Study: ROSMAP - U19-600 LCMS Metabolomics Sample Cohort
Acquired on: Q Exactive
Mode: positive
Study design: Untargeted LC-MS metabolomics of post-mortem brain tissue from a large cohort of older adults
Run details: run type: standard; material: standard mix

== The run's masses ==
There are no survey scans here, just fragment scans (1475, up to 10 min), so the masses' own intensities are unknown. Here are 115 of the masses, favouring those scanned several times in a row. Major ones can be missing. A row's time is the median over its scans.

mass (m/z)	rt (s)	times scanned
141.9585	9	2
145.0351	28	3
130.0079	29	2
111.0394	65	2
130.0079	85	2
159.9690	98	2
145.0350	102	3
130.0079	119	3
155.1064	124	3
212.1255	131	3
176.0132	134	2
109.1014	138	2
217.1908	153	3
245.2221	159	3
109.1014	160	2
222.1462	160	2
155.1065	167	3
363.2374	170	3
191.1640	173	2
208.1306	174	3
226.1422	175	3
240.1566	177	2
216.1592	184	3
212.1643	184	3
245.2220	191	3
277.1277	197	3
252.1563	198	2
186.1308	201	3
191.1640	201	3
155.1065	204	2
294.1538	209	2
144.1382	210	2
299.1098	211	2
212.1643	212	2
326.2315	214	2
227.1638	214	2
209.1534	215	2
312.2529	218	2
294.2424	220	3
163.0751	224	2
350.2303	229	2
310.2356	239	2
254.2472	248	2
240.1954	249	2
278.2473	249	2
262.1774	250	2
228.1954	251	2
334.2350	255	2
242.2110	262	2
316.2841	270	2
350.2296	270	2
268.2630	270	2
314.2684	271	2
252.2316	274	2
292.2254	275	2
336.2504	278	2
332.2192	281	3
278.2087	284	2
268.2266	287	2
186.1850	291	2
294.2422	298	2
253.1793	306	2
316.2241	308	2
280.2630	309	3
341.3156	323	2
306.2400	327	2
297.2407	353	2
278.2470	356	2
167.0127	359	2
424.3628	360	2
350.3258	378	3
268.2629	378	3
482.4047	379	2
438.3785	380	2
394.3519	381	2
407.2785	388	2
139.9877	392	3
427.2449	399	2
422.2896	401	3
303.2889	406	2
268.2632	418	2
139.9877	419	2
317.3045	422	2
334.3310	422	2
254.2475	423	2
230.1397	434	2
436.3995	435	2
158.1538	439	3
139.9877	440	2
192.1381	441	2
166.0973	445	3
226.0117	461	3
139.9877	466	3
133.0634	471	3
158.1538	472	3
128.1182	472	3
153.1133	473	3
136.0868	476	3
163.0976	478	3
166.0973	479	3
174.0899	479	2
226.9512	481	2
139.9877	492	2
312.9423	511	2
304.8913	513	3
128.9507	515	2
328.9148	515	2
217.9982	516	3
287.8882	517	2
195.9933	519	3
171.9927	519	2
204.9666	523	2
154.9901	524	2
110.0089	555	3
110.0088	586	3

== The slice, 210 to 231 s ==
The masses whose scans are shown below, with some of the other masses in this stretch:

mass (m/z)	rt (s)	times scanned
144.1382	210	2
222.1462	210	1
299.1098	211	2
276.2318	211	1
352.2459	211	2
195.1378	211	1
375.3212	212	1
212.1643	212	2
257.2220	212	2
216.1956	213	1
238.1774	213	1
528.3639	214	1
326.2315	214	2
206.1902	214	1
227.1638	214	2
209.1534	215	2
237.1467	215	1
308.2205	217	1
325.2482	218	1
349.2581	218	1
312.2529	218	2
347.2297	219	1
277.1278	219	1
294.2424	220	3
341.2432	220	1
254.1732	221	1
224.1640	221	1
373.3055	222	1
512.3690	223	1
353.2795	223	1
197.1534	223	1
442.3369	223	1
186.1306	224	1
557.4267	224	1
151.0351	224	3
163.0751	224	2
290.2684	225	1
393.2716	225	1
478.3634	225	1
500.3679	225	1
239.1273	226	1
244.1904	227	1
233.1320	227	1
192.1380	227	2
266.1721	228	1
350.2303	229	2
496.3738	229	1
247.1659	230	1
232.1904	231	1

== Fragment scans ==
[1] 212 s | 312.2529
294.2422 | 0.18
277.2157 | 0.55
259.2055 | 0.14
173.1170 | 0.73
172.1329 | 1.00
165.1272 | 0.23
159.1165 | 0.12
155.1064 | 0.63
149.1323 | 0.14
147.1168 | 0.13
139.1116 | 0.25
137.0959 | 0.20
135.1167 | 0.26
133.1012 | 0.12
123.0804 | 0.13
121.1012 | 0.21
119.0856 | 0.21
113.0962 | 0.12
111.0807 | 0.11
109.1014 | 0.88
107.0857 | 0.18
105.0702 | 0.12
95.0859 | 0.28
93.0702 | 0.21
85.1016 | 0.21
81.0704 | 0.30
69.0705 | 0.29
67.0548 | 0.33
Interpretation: Ion formula C18H34NO3+; adduct and structure open. Estimated probability 0.99.
Peak assignments:
67.0548 C5H7+
69.0705 C5H9+
81.0704 C6H9+
85.1016 C6H13+
93.0702 C7H9+
95.0859 C7H11+
105.0702 C8H9+
107.0857 C8H11+
109.1014 C8H13+
111.0807 C7H11O+
113.0962 C7H13O+
119.0856 C9H11+
121.1012 C9H13+
123.0804 C8H11O+
133.1012 C10H13+
135.1167 C10H15+
137.0959 C9H13O+
139.1116 C9H15O+
147.1168 C11H15+
149.1323 C11H17+
155.1064 C9H15O2+
159.1165 C12H15+
165.1272 C11H17O+
172.1329 C9H18NO2+
173.1170 C9H17O3+
259.2055 C18H27O+ (2 H2O + NH3 lost)
277.2157 C18H29O2+ (H2O + NH3 lost)
294.2422 C18H32NO2+ (H2O lost)

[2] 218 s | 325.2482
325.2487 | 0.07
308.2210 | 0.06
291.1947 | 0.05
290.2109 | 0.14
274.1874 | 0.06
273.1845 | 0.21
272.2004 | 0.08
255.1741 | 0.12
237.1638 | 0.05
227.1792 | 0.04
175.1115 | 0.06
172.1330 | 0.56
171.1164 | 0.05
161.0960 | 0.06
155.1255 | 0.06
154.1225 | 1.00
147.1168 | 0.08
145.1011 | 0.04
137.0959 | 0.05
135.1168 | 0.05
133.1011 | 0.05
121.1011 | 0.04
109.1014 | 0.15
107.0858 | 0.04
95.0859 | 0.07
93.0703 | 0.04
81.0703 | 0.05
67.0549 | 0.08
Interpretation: Likely formula C18H32N2O3 ([M+H]+, ion C18H33N2O3+). Estimated probability 0.76.
Peak assignments:
67.0549 C5H7+
81.0703 C6H9+
93.0703 C7H9+
95.0859 C7H11+
107.0858 C8H11+
109.1014 C8H13+
121.1011 C9H13+
133.1011 C10H13+
135.1168 C10H15+
137.0959 C9H13O+
145.1011 C11H13+
147.1168 C11H15+
154.1225 C9H16NO+
161.0960 C11H13O+
171.1164 C13H15+
172.1330 C9H18NO2+
175.1115 C12H15O+
227.1792 C17H23+
272.2004 C18H26NO+ (2 H2O + NH3 lost)
290.2109 C18H28NO2+ (H2O + NH3 lost)
325.2487 precursor

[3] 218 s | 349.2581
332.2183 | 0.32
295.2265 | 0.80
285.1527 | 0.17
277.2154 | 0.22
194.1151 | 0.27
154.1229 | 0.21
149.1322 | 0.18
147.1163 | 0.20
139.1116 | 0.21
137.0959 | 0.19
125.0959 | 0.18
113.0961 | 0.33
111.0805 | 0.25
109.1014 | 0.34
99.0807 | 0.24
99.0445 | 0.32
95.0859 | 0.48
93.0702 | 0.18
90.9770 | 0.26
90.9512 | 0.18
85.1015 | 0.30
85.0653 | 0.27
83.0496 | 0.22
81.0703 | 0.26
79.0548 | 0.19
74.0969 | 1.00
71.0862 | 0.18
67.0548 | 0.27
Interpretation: Tentative composition C18H37O6+. Estimated probability 0.53.
Structure candidates for C18H36O6 [M+H]+, most likely first:
9,10,12,13-Tetrahydroxyoctadecanoic acid, CCCCCC(O)C(O)CC(O)C(O)CCCCCCCC(=O)O: 21%
Tetrasclerol E, CCCC(O)C(O)CCC(O)C(O)CCCCCCCCC(=O)O: 4%
14,15,17,18-tetrahydroxyoctadecanoic acid, O=C(O)CCCCCCCCCCCCC(O)C(O)CC(O)CO: 3%
other: 72%
Peak assignments:
67.0548 C5H7+
71.0862 C5H11+
79.0548 C6H7+
81.0703 C6H9+
83.0496 C5H7O+
85.0653 C5H9O+
85.1015 C6H13+
93.0702 C7H9+
95.0859 C7H11+
99.0445 C5H7O2+
99.0807 C6H11O+
109.1014 C8H13+
111.0805 C7H11O+
113.0961 C7H13O+
125.0959 C8H13O+
137.0959 C9H13O+
139.1116 C9H15O+
147.1163 C11H15+
149.1322 C11H17+
295.2265 C18H31O3+ (3 H2O lost)

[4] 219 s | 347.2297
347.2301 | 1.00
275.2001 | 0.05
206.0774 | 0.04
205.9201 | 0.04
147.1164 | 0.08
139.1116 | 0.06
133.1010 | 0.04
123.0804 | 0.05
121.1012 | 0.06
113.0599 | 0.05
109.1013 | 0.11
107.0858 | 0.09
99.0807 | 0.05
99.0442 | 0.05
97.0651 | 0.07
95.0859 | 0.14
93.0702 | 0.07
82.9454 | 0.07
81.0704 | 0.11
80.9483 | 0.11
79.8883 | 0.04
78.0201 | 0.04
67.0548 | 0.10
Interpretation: Comes out with scan 2, and the two masses fit one molecule, C18H32N2O3, as [M+H]+ there and [M+Na]+ here. That would make the ion C18H32N2NaO3+.
Peak assignments:
67.0548 C5H7+
81.0704 C6H9+
93.0702 C7H9+
95.0859 C7H11+
97.0651 C6H9O+
99.0442 C5H7O2+
99.0807 C6H11O+
107.0858 C8H11+
109.1013 C8H13+
113.0599 C6H9O2+
121.1012 C9H13+
123.0804 C8H11O+
133.1010 C10H13+
139.1116 C9H15O+
147.1164 C11H15+
275.2001 C18H27O2+
347.2301 precursor

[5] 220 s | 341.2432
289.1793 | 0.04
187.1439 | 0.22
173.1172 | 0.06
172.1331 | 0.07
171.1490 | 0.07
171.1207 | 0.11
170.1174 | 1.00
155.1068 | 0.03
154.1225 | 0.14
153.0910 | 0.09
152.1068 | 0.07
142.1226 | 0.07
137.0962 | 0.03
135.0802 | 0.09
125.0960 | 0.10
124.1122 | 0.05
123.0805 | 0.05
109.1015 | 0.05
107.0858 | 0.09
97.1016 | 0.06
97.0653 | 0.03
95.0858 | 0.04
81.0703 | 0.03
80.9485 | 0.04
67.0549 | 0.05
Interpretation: Tentative composition C18H33N2O4+. Estimated probability 0.65.
Peak assignments:
67.0549 C5H7+
97.1016 C7H13+
107.0858 C8H11+
109.1015 C8H13+
123.0805 C8H11O+
124.1122 C8H14N+
125.0960 C8H13O+
135.0802 C9H11O+
142.1226 C8H16NO+
152.1068 C9H14NO+
153.0910 C9H13O2+
154.1225 C9H16NO+
170.1174 C9H16NO2+
171.1490 C9H19N2O+
172.1331 C9H18NO2+
173.1172 C9H17O3+
187.1439 C9H19N2O2+

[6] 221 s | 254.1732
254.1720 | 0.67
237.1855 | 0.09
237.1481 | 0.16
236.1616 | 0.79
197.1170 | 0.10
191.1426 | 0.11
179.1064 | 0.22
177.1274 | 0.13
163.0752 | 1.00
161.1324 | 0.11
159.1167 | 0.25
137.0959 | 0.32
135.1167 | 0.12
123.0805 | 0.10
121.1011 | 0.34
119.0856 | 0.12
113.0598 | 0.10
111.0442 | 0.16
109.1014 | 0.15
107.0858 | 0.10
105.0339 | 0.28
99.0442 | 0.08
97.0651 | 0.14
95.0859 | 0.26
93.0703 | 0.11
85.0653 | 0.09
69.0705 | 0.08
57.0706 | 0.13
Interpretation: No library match. No formula scored well. Neutral losses: NH3 to 237.1481. Low-mass fragments fit 161.1324 C12H17+, 137.0959 C9H13O+, 135.1167 C10H15+, 123.0805 C8H11O+, 121.1011 C9H13+, 119.0856 C9H11+, 113.0598 C6H9O2+, 85.0653 C5H9O+, 69.0705 C5H9+.

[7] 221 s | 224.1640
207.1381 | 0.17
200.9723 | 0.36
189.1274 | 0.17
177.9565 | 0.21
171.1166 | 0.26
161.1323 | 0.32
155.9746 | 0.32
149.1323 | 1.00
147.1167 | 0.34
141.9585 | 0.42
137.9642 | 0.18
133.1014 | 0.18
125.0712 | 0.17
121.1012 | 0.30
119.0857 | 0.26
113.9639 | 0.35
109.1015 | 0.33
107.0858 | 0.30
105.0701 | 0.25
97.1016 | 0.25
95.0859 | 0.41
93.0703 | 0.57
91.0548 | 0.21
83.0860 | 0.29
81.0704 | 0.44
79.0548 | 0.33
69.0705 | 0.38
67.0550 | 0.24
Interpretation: Tentative composition C13H22NO2+. Estimated probability 0.88.
Peak assignments:
67.0550 C5H7+
69.0705 C5H9+
79.0548 C6H7+
81.0704 C6H9+
83.0860 C6H11+
91.0548 C7H7+
93.0703 C7H9+
95.0859 C7H11+
97.1016 C7H13+
105.0701 C8H9+
107.0858 C8H11+
109.1015 C8H13+
119.0857 C9H11+
121.1012 C9H13+
133.1014 C10H13+ (C3H9NO2 lost)
147.1167 C11H15+ (C2H7NO2 lost)
149.1323 C11H17+ (C2H5NO2 lost)
161.1323 C12H17+ (CH5NO2 lost)
171.1166 C13H15+ (2 H2O + NH3 lost)
189.1274 C13H17O+ (H2O + NH3 lost)
207.1381 C13H19O2+ (NH3 lost)

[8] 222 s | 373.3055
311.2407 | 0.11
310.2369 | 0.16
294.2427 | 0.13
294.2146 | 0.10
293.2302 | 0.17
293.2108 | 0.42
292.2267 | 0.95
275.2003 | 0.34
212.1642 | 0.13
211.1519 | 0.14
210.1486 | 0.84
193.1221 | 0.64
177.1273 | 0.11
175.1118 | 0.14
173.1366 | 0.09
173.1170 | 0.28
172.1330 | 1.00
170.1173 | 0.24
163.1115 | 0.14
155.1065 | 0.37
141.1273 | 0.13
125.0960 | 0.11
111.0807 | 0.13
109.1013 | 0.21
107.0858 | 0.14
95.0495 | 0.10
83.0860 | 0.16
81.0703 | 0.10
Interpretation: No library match. Ranked ion formulas (unconfirmed): C20H41N2O4+, score 0.51. Under C20H41N2O4+: fragments: 294.2427 C18H32NO2+, 292.2267 C18H30NO2+, 212.1642 C12H22NO2+, 193.1221 C12H17O2+, 177.1273 C12H17O+, 175.1118 C12H15O+, 173.1170 C9H17O3+, 172.1330 C9H18NO2+, 170.1173 C9H16NO2+, 163.1115 C11H15O+, 155.1065 C9H15O2+, 141.1273 C9H17O+, 125.0960 C8H13O+, 111.0807 C7H11O+, 109.1013 C8H13+, 107.0858 C8H11+, 95.0495 C6H7O+, 83.0860 C6H11+, 81.0703 C6H9+.

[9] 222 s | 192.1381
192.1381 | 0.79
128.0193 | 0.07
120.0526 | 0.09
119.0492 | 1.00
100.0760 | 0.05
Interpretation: Ion formula C12H18NO+; adduct and structure open. Estimated probability 1.00. Class: Benzene and substituted derivatives.
Peak assignments:
100.0760 C5H10NO+ (C7H8 lost)
119.0492 C8H7O+ (C4H11N lost)
192.1381 precursor

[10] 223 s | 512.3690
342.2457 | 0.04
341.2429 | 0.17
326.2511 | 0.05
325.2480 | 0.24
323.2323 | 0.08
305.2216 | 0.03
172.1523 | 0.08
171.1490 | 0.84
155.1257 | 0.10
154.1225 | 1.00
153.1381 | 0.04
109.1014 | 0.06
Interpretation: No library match. Ranked ion formulas (unconfirmed): C27H50N3O6+, score 0.43. Low-mass fragments fit 154.1225 C9H16NO+, 109.1014 C8H13+.

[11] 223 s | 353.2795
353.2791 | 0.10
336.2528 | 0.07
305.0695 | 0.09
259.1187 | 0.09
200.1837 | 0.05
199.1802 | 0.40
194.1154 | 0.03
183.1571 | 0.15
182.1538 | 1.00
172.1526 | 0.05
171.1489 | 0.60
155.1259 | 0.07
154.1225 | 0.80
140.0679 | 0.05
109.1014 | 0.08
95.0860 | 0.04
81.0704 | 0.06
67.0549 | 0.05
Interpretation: Ion formula C20H37N2O3+; adduct and structure open. Estimated probability 0.98.
Peak assignments:
67.0549 C5H7+
81.0704 C6H9+
109.1014 C8H13+
154.1225 C9H16NO+
171.1489 C9H19N2O+
182.1538 C11H20NO+
199.1802 C11H23N2O+
336.2528 C20H34NO3+ (NH3 lost)
353.2791 precursor

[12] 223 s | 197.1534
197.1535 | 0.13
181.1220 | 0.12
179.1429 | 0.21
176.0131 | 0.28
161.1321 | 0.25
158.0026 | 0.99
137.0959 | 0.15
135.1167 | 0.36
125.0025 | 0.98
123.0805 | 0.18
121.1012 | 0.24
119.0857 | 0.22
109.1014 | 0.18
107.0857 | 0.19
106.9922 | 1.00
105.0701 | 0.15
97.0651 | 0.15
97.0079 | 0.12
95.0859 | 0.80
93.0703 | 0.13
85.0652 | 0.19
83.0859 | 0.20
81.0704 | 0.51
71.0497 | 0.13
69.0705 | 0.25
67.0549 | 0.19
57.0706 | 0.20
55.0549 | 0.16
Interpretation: Ion formula C12H21O2+; adduct and structure open. Estimated probability 1.00.
Peak assignments:
55.0549 C4H7+
57.0706 C4H9+
67.0549 C5H7+
69.0705 C5H9+
71.0497 C4H7O+
81.0704 C6H9+
83.0859 C6H11+
85.0652 C5H9O+
93.0703 C7H9+
95.0859 C7H11+
97.0651 C6H9O+
105.0701 C8H9+
107.0857 C8H11+ (C4H10O2 lost)
109.1014 C8H13+ (C4H8O2 lost)
119.0857 C9H11+
121.1012 C9H13+ (C3H8O2 lost)
123.0805 C8H11O+ (C4H10O lost)
135.1167 C10H15+ (C2H6O2 lost)
137.0959 C9H13O+ (C3H8O lost)
161.1321 C12H17+ (2 H2O lost)
179.1429 C12H19O+ (H2O lost)
181.1220 C11H17O2+ (CH4 lost)
197.1535 precursor

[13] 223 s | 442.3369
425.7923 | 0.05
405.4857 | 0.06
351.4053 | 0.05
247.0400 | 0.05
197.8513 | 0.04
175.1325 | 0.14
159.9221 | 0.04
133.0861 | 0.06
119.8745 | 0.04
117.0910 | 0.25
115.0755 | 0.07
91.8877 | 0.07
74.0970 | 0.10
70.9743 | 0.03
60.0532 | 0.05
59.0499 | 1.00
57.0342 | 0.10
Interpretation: [M+NH4]+ of C21H44O8, probably PPG (7), CC(O)COC(C)COC(C)COC(C)COC(C)COC(C)COC(C)CO. Estimated probability 0.82. Class: Organooxygen compounds.
Structure candidates for C21H44O8 [M+NH4]+, most likely first:
PPG (7), CC(O)COC(C)COC(C)COC(C)COC(C)COC(C)COC(C)CO: 82%
CC(O)COCC(C)OCC(C)OCC(C)OCC(C)OCC(C)OCC(C)O: 3%
other: 15%
Peak assignments:
57.0342 C3H5O+
59.0499 C3H7O+
115.0755 C6H11O2+
117.0910 C6H13O2+
133.0861 C6H13O3+
175.1325 C9H19O3+

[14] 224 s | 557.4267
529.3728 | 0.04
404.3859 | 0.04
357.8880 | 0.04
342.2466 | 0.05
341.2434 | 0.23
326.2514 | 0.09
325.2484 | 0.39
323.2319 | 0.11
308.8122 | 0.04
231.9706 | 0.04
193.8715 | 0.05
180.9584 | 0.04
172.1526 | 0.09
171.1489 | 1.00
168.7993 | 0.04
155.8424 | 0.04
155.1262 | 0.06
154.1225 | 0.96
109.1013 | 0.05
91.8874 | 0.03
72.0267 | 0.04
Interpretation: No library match. Ranked ion formulas (unconfirmed): C29H57N4O6+, score 0.08. Low-mass fragments fit 154.1225 C9H16NO+, 109.1013 C8H13+.

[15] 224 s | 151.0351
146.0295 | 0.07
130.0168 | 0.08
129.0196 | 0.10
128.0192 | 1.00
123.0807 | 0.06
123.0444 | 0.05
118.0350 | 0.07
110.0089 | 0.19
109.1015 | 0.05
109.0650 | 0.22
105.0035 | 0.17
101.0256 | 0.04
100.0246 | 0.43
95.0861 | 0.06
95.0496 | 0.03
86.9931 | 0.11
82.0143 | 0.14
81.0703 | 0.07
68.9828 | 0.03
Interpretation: Probably not a sample metabolite as such: magnesium adduct ion, MgC5H7N2O2+. Estimated probability 0.79.

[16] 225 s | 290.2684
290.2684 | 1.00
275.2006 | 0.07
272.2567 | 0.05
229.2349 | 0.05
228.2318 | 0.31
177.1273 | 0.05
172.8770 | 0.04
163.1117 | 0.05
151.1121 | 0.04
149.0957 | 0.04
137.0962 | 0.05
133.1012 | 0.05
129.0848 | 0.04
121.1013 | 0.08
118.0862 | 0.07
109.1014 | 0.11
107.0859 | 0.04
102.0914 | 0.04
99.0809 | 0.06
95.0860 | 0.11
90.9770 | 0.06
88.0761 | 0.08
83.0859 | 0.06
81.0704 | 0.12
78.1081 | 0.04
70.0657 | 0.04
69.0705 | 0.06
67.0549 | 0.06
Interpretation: Tentative composition C16H36NO3+. Estimated probability 0.86.
Peak assignments:
67.0549 C5H7+
69.0705 C5H9+
70.0657 C4H8N+
81.0704 C6H9+
83.0859 C6H11+
88.0761 C4H10NO+
95.0860 C7H11+
99.0809 C6H11O+
102.0914 C5H12NO+
107.0859 C8H11+
109.1014 C8H13+
118.0862 C5H12NO2+
121.1013 C9H13+
133.1012 C10H13+
137.0962 C9H13O+
151.1121 C10H15O+
228.2318 C14H30NO+ (C2H6O2 lost)
290.2684 precursor

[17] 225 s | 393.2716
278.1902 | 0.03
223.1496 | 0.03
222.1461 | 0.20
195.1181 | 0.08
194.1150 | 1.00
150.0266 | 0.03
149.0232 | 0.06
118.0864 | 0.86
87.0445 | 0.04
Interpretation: Tentative composition C20H38N2NaO4+. Estimated probability 0.70.
Peak assignments:
118.0864 C5H12NO2+
149.0232 C8H5O3+
194.1150 C9H17NNaO2+
222.1461 C11H21NNaO2+

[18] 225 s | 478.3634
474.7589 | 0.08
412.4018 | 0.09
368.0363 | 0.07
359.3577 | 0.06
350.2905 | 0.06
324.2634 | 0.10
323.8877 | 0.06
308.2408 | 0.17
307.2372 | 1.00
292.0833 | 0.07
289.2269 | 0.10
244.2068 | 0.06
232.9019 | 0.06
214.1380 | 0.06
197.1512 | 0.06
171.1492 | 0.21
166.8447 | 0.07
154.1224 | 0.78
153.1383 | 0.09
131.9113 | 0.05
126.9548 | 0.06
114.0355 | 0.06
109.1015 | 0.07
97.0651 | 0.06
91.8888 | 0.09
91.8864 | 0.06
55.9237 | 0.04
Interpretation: Tentative composition C27H48N3O4+.

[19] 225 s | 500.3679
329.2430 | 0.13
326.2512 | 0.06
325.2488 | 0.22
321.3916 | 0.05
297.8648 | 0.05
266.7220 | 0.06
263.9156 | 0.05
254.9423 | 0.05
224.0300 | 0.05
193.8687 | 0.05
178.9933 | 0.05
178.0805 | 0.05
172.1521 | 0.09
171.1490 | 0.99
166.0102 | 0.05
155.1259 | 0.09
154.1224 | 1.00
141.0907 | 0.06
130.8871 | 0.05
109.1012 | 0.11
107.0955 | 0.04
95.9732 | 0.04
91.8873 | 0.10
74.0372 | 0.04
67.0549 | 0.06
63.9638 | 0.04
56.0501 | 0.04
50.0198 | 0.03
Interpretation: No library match. Ranked ion formulas (unconfirmed): C26H50N3O6+, score 0.26. Low-mass fragments fit 154.1224 C9H16NO+, 109.1012 C8H13+, 67.0549 C5H7+.

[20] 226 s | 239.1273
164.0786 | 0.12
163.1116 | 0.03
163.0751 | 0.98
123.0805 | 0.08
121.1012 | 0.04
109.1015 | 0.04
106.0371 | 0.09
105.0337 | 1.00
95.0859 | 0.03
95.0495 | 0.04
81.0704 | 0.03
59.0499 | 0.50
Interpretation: Likely formula C13H18O4 ([M+H]+, ion C13H19O4+). Estimated probability 0.96.
Structure candidates for C13H18O4 [M+H]+, most likely first:
2-[2-(2-methoxyethoxy)ethoxy]-1-phenylethanone, COCCOCCOCC(=O)c1ccccc1: 14%
1-(2-hydroxypropoxy)propan-2-yl benzoate, CC(O)COCC(C)OC(=O)c1ccccc1: 9%
other: 77%
Peak assignments:
59.0499 C3H7O+
105.0337 C7H5O+
123.0805 C8H11O+
163.0751 C10H11O2+ (C3H8O2 lost)

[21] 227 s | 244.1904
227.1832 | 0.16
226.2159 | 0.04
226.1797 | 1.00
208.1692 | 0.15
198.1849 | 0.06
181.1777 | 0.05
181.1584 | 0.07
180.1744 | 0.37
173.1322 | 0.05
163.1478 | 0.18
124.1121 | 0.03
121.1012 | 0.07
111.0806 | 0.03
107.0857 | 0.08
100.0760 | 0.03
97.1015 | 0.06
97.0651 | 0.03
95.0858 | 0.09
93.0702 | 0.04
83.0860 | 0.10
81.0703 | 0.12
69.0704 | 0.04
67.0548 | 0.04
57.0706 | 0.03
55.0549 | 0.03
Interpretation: Likely formula C13H25NO3 ([M+H]+, ion C13H26NO3+). Estimated probability 0.98. Class: Fatty Acyls.
Structure candidates for C13H25NO3 [M+H]+, most likely first:
13-amino-13-oxotridecanoic acid, NC(=O)CCCCCCCCCCCC(=O)O (in silico): 21%
other: 79%
Peak assignments:
67.0548 C5H7+
81.0703 C6H9+
83.0860 C6H11+
93.0702 C7H9+
95.0858 C7H11+
97.1015 C7H13+
107.0857 C8H11+
121.1012 C9H13+
163.1478 C12H19+
173.1322 C13H17+
180.1744 C12H22N+ (CH2O2 + H2O lost)
181.1584 C12H21O+ (CH5NO2 lost)
198.1849 C12H24NO+ (CH2O2 lost)
208.1692 C13H22NO+ (2 H2O lost)
226.1797 C13H24NO2+ (H2O lost)

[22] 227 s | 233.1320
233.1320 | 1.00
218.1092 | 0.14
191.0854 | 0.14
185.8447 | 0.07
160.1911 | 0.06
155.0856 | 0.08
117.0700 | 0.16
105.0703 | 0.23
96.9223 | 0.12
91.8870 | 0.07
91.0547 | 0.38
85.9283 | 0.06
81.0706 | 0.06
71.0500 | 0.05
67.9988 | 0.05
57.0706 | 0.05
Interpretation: Ion formula C18H17+; adduct and structure open. Estimated probability 1.00.
Structure candidates, most likely first:
C=CC=C1c2ccccc2CCc2ccccc21 as [M+H]+: 11%
OCCC=C1c2ccccc2CCc2ccccc21 as [M+H-H2O]+: 3%
other: 86%
Peak assignments:
57.0706 C4H9+
81.0706 C6H9+
91.0547 C7H7+
105.0703 C8H9+
117.0700 C9H9+
155.0856 C12H11+ (C6H6 lost)
191.0854 C15H11+ (C3H6 lost)
218.1092 C17H14+•
233.1320 precursor

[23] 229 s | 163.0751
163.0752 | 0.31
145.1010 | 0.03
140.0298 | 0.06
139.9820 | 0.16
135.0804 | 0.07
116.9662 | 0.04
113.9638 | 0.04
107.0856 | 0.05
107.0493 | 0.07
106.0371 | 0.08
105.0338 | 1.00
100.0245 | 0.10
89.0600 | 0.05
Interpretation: Ion formula C10H11O2+; adduct and structure open. May be an in-source fragment. Estimated probability 0.94.
Peak assignments:
105.0338 C7H5O+ (C3H6O lost)
107.0493 C7H7O+ (C3H4O lost)
107.0856 C8H11+ (C2O2 lost)
135.0804 C9H11O+ (CO lost)
163.0752 precursor

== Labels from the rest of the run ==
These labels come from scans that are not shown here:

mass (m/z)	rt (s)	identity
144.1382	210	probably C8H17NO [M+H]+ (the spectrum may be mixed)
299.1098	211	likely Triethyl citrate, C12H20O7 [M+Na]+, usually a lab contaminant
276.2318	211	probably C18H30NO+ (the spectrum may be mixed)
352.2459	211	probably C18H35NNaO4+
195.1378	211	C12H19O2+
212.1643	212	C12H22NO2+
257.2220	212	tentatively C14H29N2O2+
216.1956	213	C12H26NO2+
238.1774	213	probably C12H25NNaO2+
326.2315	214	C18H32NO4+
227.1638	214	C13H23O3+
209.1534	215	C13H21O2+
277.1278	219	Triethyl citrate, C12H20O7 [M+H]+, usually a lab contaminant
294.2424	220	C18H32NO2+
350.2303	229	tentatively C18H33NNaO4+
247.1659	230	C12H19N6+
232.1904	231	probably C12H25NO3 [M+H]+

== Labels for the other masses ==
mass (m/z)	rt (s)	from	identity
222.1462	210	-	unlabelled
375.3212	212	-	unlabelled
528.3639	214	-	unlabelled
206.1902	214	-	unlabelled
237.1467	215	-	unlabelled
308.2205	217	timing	probably [M+H-NH3]+ of the molecule that gives 325.2482 (C18H32N2O3)
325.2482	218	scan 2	probably C18H32N2O3 [M+H]+
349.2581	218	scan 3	tentatively C18H37O6+
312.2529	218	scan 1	C18H34NO3+
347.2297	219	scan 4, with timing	probably [M+Na]+ of the molecule that gives 325.2482 (C18H32N2O3)
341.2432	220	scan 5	tentatively C18H33N2O4+
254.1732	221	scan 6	unlabelled
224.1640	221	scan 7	tentatively C13H22NO2+
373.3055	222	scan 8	unlabelled
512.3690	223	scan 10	unlabelled
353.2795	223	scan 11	C20H37N2O3+
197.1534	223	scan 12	C12H21O2+
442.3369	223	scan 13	likely PPG (7), C21H44O8 [M+NH4]+, usually a lab contaminant
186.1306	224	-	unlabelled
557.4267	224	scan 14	unlabelled
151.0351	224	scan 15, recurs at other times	probably a magnesium adduct ion (perhaps background, or a peak's tail)
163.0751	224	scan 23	C10H11O2+
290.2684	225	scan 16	tentatively C16H36NO3+
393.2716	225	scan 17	tentatively C20H38N2NaO4+
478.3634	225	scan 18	tentatively C27H48N3O4+
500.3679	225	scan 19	unlabelled
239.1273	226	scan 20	probably C13H18O4 [M+H]+
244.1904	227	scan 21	probably C13H25NO3 [M+H]+
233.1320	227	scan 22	C18H17+
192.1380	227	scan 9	C12H18NO+
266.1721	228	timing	probably [M+Na]+ of the molecule that gives 244.1904 (C13H25NO3)
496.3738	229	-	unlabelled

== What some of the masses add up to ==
- At 218 s, 3 masses probably come from one molecule, C18H32N2O3: 325.2482 [M+H]+, 347.2297 [M+Na]+ and 308.2205 [M+H-NH3]+.
- At 227 s, 2 masses probably come from one molecule, C13H25NO3: 244.1904 [M+H]+ and 266.1721 [M+Na]+.